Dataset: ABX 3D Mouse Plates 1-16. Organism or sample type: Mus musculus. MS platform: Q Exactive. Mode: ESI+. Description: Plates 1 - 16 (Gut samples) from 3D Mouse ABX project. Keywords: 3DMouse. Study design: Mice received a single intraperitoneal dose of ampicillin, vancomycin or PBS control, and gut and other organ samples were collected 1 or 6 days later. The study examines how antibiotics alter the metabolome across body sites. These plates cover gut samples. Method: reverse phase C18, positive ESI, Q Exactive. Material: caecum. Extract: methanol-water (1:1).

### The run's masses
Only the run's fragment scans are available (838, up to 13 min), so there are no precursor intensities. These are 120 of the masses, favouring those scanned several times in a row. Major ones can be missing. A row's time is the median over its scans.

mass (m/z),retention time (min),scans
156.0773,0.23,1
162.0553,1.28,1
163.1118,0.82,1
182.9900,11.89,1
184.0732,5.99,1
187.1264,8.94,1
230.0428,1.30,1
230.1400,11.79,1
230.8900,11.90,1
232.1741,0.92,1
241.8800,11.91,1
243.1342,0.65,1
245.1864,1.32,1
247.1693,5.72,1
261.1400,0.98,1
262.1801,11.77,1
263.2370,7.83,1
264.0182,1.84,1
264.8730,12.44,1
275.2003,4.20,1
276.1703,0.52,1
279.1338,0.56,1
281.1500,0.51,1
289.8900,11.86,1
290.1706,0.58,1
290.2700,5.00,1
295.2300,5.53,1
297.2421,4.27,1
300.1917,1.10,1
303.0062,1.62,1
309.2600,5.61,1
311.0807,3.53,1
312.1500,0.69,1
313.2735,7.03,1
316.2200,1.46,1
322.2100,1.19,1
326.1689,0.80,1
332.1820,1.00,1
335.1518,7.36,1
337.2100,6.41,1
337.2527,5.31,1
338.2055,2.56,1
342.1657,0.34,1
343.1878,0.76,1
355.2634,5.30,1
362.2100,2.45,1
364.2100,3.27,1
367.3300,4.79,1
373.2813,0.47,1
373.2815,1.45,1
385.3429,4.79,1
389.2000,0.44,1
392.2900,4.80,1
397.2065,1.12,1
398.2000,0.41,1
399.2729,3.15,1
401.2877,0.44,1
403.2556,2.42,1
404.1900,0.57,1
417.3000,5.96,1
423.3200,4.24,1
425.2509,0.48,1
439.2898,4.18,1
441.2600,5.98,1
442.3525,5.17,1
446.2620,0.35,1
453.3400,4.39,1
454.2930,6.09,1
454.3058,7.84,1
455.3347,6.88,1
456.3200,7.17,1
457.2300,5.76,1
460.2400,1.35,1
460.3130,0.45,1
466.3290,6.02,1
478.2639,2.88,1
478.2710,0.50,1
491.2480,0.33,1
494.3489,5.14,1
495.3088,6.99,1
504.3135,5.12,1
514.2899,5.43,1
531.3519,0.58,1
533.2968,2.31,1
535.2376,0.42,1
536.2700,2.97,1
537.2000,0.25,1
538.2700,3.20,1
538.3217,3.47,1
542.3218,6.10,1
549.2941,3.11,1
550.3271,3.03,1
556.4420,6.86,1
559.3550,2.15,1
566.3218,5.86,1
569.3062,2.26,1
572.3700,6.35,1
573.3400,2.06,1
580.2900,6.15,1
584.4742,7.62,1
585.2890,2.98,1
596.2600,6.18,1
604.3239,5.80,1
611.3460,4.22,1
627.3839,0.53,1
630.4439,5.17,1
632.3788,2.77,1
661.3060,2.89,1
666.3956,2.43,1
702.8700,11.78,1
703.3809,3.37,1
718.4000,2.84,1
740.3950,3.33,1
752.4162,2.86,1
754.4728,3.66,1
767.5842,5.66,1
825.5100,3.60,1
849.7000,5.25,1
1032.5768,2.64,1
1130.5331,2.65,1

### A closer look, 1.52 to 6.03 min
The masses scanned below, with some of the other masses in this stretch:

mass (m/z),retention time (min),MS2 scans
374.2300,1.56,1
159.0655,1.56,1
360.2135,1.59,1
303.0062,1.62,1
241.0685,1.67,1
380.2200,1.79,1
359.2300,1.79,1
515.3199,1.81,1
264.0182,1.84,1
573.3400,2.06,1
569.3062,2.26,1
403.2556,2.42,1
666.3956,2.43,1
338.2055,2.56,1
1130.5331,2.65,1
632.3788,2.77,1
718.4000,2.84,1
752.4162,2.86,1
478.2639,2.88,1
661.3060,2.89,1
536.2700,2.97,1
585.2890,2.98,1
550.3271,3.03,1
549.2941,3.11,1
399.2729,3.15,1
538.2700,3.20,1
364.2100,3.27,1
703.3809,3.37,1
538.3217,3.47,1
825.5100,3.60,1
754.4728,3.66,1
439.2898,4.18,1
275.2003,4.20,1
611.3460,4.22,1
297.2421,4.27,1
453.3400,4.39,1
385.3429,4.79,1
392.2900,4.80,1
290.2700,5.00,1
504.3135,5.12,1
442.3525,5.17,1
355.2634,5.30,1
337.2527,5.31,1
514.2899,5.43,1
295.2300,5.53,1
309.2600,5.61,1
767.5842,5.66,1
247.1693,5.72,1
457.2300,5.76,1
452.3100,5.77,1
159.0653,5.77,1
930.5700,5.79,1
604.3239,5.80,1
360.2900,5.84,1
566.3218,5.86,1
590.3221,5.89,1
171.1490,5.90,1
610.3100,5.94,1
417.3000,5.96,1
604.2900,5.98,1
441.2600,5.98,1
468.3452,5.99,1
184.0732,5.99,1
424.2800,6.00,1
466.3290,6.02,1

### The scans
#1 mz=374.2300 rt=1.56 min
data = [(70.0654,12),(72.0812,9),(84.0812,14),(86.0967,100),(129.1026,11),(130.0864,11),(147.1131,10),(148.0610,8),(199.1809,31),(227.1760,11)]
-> Tentatively Ile-Ile-Glu, CCC(C)C(N)C(=O)NC(C(=O)NC(CCC(=O)O)C(=O)O)C(C)CC or a related isomer (C17H31N3O6, [M+H]+). (p = 0.51).
Structure candidates for C17H31N3O6 [M+H]+, most likely first: Ile-Ile-Glu, CCC(C)C(N)C(=O)NC(C(=O)NC(CCC(=O)O)C(=O)O)C(C)CC, p=0.16; Leu-Leu-Glu, CC(C)CC(N)C(=O)NC(CC(C)C)C(=O)NC(CCC(=O)O)C(=O)O, p=0.10; Ile-Leu-Glu, CCC(C)C(N)C(=O)NC(CC(C)C)C(=O)NC(CCC(=O)O)C(=O)O, p=0.07; Leu-Ile-Glu, CCC(C)C(NC(=O)C(N)CC(C)C)C(=O)NC(CCC(=O)O)C(=O)O, p=0.05; not listed, p=0.62
Peak assignments: 227.1760 C12H23N2O2+; 199.1809 C11H23N2O+; 148.0610 C5H10NO4+; 147.1131 C6H15N2O2+; 130.0864 C6H12NO2+; 86.0967 C5H12N+; 84.0812 C5H10N+; 72.0812 C4H10N+; 70.0654 C4H8N+

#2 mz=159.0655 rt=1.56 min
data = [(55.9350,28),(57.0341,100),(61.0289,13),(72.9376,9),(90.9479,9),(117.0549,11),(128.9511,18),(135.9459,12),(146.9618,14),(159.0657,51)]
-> Best ion formula, uncertain: C7H11O4+. (p = 0.74).
Structure candidates, most likely first: Glyceryl diacetate, CC(=O)OCC(CO)OC(C)=O as [M+H-H2O]+, p=0.28; (3-acetyloxy-2-hydroxypropyl) acetate, CC(=O)OCC(O)COC(C)=O as [M+H-H2O]+, p=0.06; 2-acetyloxyprop-1-enyl acetate, CC(=O)OC=C(C)OC(C)=O as [M+H]+, p=0.03; not listed, p=0.63
Peak assignments: 159.0657 C7H11O4+ precursor; 117.0549 C5H9O3+; 61.0289 C2H5O2+; 57.0341 C3H5O+

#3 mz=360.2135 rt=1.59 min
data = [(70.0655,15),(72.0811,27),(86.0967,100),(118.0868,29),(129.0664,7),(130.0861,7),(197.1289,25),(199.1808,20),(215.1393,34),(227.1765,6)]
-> Tentatively Glu-Ile-Val, CCC(C)C(NC(=O)C(N)CCC(=O)O)C(=O)NC(C(=O)O)C(C)C or a related isomer (C16H29N3O6, [M+H]+). (p = 0.51). Likely class: Polypeptides.
Structure candidates for C16H29N3O6 [M+H]+, most likely first: Glu-Ile-Val, CCC(C)C(NC(=O)C(N)CCC(=O)O)C(=O)NC(C(=O)O)C(C)C, p=0.34; Glu-Leu-Val, CC(C)CC(NC(=O)C(N)CCC(=O)O)C(=O)NC(C(=O)O)C(C)C, p=0.09; not listed, p=0.57
Peak assignments: 227.1765 C12H23N2O2+; 215.1393 C10H19N2O3+; 199.1808 C11H23N2O+; 197.1289 C10H17N2O2+; 130.0861 C6H12NO2+; 129.0664 C5H9N2O2+; 118.0868 C5H12NO2+; 86.0967 C5H12N+; 72.0811 C4H10N+; 70.0655 C4H8N+

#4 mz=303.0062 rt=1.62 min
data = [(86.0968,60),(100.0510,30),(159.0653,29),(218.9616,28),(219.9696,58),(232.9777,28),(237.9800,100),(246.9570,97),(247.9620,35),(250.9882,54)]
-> Likely inorganic or metal-containing ion. (p = 0.80)

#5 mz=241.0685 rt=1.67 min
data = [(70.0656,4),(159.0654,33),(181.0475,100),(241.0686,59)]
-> Likely triacetin, CC(=O)OCC(COC(C)=O)OC(C)=O (C9H14O6, [M+Na]+). (p = 0.78).
Structure candidates for C9H14O6 [M+Na]+, most likely first: triacetin, CC(=O)OCC(COC(C)=O)OC(C)=O, p=0.78; not listed, p=0.22
Peak assignments: 241.0686 C9H14NaO6+ precursor; 181.0475 C7H10NaO4+; 159.0654 C7H11O4+

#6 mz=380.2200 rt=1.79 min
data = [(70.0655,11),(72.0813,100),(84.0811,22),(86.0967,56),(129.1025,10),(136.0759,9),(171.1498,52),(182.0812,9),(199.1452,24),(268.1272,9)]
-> Tentatively Val-Val-Tyr, CC(C)C(N)C(=O)NC(C(=O)NC(Cc1ccc(O)cc1)C(=O)O)C(C)C or a related isomer (C19H29N3O5, [M+H]+). (p = 0.69).
Peak assignments: 199.1452 C10H19N2O2+; 182.0812 C9H12NO3+; 171.1498 C9H19N2O+; 136.0759 C8H10NO+; 86.0967 C5H12N+; 84.0811 C5H10N+; 72.0813 C4H10N+; 70.0655 C4H8N+

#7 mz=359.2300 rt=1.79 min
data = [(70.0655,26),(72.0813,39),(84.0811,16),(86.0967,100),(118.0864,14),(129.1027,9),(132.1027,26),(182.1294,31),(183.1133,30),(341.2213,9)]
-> Tentatively Gln-Val-Leu, CC(C)CC(NC(=O)C(NC(=O)C(N)CCC(N)=O)C(C)C)C(=O)O or a related isomer (C16H30N4O5, [M+H]+). (p = 0.51).
Structure candidates for C16H30N4O5 [M+H]+, most likely first: Gln-Val-Leu, CC(C)CC(NC(=O)C(NC(=O)C(N)CCC(N)=O)C(C)C)C(=O)O, p=0.18; Gln-Val-Ile, CCC(C)C(NC(=O)C(NC(=O)C(N)CCC(N)=O)C(C)C)C(=O)O, p=0.10; Gln-Leu-Val, CC(C)CC(NC(=O)C(N)CCC(N)=O)C(=O)NC(C(=O)O)C(C)C, p=0.05; not listed, p=0.67
Peak assignments: 183.1133 C9H15N2O2+; 182.1294 C9H16N3O+; 132.1027 C6H14NO2+; 118.0864 C5H12NO2+; 86.0967 C5H12N+; 84.0811 C5H10N+; 72.0813 C4H10N+; 70.0655 C4H8N+

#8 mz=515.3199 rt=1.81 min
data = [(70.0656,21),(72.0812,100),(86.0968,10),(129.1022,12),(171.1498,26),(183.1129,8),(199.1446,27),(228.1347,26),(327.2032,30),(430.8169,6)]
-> Ion C23H43N6O7+, likely [M+H]+ of C23H42N6O7; structure open. (p = 0.80).
Structure candidates for C23H42N6O7 [M+H]+, most likely first: CC(NC(=O)C(NC(=O)C(C)NC(=O)CNC(=O)C(NC(=O)C(N)C(C)C)C(C)C)C(C)C)C(=O)O (in silico), p=0.13; not listed, p=0.87
Peak assignments: 327.2032 C15H27N4O4+; 228.1347 C10H18N3O3+; 199.1446 C10H19N2O2+; 183.1129 C9H15N2O2+; 171.1498 C9H19N2O+; 86.0968 C5H12N+; 72.0812 C4H10N+; 70.0656 C4H8N+

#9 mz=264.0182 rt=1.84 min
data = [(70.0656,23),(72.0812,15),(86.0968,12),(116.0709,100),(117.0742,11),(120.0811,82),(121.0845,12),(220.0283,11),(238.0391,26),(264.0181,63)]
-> Formula candidates: C8H10NO7S+, score 0.23. Precursor loses CO2 to 220.0283. By mass alone: 70.0656 C4H8N+. Commonly read as 70.0656 (proline immonium), though other structures fit.

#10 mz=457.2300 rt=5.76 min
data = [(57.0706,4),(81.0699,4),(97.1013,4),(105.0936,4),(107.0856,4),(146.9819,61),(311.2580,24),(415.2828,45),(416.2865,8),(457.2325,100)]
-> By mass alone: 107.0856 C8H11+, 97.1013 C7H13+, 81.0699 C6H9+, 57.0706 C4H9+.

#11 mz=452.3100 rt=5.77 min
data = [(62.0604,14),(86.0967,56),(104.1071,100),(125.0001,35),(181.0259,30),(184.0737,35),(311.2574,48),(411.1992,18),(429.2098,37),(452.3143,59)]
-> By mass alone: 104.1071 C5H14NO+, 86.0967 C5H12N+, 62.0604 C2H8NO+. Commonly read as 104.1071 (choline), though other structures fit.

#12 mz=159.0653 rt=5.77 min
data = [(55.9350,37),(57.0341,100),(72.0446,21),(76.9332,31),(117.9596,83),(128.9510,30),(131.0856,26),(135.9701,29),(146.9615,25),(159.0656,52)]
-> Ion C7H11O4+, likely [M+H]+ of C7H10O4; structure open.

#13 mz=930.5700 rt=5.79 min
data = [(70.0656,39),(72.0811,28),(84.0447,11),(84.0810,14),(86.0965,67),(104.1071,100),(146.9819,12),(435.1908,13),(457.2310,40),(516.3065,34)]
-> By mass alone: 104.1071 C5H14NO+, 86.0965 C5H12N+, 84.0810 C5H10N+, 84.0447 C4H6NO+, 72.0811 C4H10N+, 70.0656 C4H8N+. Commonly read as 104.1071 (choline), 86.0965 (leucine or isoleucine immonium), 70.0656 (proline immonium), though other structures fit.

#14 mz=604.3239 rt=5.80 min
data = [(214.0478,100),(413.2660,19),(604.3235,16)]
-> Ion C34H47NNaO7+, likely [M+Na]+ of C34H47NO7; structure open. (p = 0.83).
Structure candidates for C34H47NO7 [M+Na]+, most likely first: CC(CCC(=O)O)C1CCC2C3C(O)CC4CC(OC(=O)CC5C(=O)Nc6ccccc65)CCC4(C)C3CC(O)C12C (in silico), p=0.20; not listed, p=0.80
Peak assignments: 604.3235 C34H47NNaO7+ precursor; 413.2660 C24H38NaO4+; 214.0478 C10H9NNaO3+

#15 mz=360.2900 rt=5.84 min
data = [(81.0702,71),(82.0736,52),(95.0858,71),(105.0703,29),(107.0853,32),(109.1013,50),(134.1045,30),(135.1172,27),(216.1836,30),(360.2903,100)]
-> By mass alone: 135.1172 C10H15+, 109.1013 C8H13+, 107.0853 C8H11+, 105.0703 C8H9+, 95.0858 C7H11+, 81.0702 C6H9+.

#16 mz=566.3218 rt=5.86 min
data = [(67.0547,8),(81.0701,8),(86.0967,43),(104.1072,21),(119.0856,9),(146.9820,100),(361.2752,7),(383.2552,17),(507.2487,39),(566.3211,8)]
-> Ion C28H50NNaO7P+, likely [M+Na]+ of C28H50NO7P; structure open. (p = 0.98).
Peak assignments: 566.3211 C28H50NNaO7P+ precursor; 507.2487 C25H41NaO7P+; 361.2752 C23H37O3+; 146.9820 C2H5NaO4P+; 119.0856 C9H11+; 104.1072 C5H14NO+; 86.0967 C5H12N+; 81.0701 C6H9+; 67.0547 C5H7+

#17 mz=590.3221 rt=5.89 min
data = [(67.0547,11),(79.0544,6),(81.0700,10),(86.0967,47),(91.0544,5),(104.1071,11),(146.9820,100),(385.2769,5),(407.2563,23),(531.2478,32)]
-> Tentatively the lipid LPC 22:6 (C30H50NO7P, [M+Na]+). (p = 0.59).
Peak assignments: 531.2478 C27H41NaO7P+; 146.9820 C2H5NaO4P+; 104.1071 C5H14NO+; 91.0544 C7H7+; 86.0967 C5H12N+; 81.0700 C6H9+; 79.0544 C6H7+; 67.0547 C5H7+

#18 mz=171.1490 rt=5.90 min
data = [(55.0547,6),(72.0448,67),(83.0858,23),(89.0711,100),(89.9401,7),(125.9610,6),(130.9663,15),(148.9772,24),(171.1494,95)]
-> Ion C9H19N2O+, likely [M+H]+ of C9H18N2O; structure open. (p = 0.89).
Structure candidates for C9H18N2O [M+H]+, most likely first: 3-Cyclohexyl-1,1-dimethylurea, CN(C)C(=O)NC1CCCCC1, p=0.28; not listed, p=0.72
Peak assignments: 171.1494 C9H19N2O+ precursor; 89.0711 C3H9N2O+; 83.0858 C6H11+; 72.0448 C3H6NO+; 55.0547 C4H7+

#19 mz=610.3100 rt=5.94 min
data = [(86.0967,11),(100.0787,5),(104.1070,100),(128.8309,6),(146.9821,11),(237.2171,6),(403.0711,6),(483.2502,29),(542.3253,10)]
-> Formula candidates: C31H45N3NaO8+, score 0.16. By mass alone: 104.1070 C5H14NO+, 86.0967 C5H12N+. Commonly read as 104.1070 (choline), though other structures fit.

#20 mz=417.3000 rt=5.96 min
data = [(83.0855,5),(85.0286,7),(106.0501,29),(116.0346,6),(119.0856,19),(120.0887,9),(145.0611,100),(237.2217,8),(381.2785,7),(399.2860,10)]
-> By mass alone: 145.0611 C5H9N2O3+, 119.0856 C9H11+, 116.0346 C4H6NO3+, 106.0501 C3H8NO3+, 85.0286 C4H5O2+, 83.0855 C6H11+.

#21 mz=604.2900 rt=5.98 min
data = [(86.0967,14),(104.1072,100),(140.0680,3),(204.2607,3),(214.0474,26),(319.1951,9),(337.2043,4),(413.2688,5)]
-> By mass alone: 104.1072 C5H14NO+, 86.0967 C5H12N+. Commonly read as 104.1072 (choline), though other structures fit.

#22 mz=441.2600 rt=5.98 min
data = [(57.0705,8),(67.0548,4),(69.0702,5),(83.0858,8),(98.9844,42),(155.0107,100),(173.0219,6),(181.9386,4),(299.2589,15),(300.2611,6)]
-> Tentatively the lipid LPG O-14:1 (C20H41O8P, [M+H]+). (p = 0.61).
Peak assignments: 299.2589 C18H35O3+; 173.0219 C3H10O6P+; 155.0107 C3H8O5P+; 98.9844 H4O4P+; 83.0858 C6H11+; 69.0702 C5H9+; 67.0548 C5H7+; 57.0705 C4H9+

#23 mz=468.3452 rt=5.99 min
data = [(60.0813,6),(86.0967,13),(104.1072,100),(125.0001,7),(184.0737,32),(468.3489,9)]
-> Probably LPC O-15:0, C23H50NO6P, as [M+H]+. (p = 0.83).
Peak assignments: 468.3489 C23H51NO6P+ precursor; 184.0737 C5H15NO4P+; 125.0001 C2H6O4P+; 104.1072 C5H14NO+; 86.0967 C5H12N+; 60.0813 C3H10N+

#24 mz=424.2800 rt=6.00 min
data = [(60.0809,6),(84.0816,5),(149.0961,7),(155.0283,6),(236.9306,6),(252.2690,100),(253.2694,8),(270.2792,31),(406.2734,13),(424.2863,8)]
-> Ion C20H43NO6P+, likely [M+H]+ of C20H42NO6P; structure open. (p = 0.88).
Peak assignments: 424.2863 C20H43NO6P+ precursor; 406.2734 C20H41NO5P+; 270.2792 C17H36NO+; 252.2690 C17H34N+; 149.0961 C10H13O+; 84.0816 C5H10N+; 60.0809 C3H10N+

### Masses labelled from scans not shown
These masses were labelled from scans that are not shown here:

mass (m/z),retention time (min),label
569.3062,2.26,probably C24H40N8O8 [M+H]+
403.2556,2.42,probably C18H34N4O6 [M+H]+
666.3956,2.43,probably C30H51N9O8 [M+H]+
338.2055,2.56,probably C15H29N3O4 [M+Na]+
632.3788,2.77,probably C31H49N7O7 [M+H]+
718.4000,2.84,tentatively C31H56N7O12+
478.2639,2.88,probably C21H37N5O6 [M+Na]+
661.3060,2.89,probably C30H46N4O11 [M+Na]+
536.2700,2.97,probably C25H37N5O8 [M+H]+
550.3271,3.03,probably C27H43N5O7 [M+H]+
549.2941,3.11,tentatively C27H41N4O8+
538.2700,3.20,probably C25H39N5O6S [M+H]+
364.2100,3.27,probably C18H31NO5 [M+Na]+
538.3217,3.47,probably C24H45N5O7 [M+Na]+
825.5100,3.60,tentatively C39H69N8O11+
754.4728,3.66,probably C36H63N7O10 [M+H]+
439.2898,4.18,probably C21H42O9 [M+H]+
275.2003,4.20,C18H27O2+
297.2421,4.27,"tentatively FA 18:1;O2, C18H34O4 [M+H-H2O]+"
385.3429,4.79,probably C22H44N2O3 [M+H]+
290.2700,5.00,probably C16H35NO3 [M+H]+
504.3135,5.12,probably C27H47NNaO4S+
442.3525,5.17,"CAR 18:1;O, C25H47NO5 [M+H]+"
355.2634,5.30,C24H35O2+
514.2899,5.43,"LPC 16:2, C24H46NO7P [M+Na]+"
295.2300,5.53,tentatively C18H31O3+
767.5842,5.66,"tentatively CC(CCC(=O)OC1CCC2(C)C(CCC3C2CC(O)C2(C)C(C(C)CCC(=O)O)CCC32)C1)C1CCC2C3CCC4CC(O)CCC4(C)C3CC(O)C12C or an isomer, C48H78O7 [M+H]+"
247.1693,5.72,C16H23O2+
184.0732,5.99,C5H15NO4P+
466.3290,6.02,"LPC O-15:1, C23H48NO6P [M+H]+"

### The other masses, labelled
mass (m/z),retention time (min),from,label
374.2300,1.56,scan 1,"tentatively Ile-Ile-Glu or an isomer, C17H31N3O6 [M+H]+"
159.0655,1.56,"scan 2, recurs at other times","tentatively C7H11O4+ (perhaps background, or a peak's tail)"
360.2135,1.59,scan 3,"tentatively Glu-Ile-Val or an isomer, C16H29N3O6 [M+H]+"
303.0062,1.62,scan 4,probably an inorganic or metal-containing ion
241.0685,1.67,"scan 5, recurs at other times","likely triacetin, C9H14O6 [M+Na]+ (perhaps background, or a peak's tail)"
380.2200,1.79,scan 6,"tentatively Val-Val-Tyr or an isomer, C19H29N3O5 [M+H]+"
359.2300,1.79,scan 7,"tentatively Gln-Val-Leu or an isomer, C16H30N4O5 [M+H]+"
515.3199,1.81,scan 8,probably C23H42N6O7 [M+H]+
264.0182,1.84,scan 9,unassigned
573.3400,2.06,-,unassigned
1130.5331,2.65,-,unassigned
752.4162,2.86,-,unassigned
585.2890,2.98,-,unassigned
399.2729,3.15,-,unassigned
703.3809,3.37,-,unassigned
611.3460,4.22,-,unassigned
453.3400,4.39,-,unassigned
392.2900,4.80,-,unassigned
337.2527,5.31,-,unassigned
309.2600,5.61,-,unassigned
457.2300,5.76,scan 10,unassigned
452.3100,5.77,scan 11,unassigned
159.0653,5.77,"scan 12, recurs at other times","probably C7H10O4 [M+H]+ (perhaps background, or a peak's tail)"
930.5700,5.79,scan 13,unassigned
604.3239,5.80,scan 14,probably C34H47NO7 [M+Na]+
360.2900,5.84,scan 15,unassigned
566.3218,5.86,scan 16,probably C28H50NO7P [M+Na]+
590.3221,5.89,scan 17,"tentatively LPC 22:6, C30H50NO7P [M+Na]+"
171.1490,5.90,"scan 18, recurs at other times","probably C9H18N2O [M+H]+ (perhaps background, or a peak's tail)"
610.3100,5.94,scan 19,unassigned
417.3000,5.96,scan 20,unassigned
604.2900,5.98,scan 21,unassigned
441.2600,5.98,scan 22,"tentatively LPG O-14:1, C20H41O8P [M+H]+"
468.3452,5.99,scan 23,"likely LPC O-15:0, C23H50NO6P [M+H]+"
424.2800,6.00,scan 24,probably C20H42NO6P [M+H]+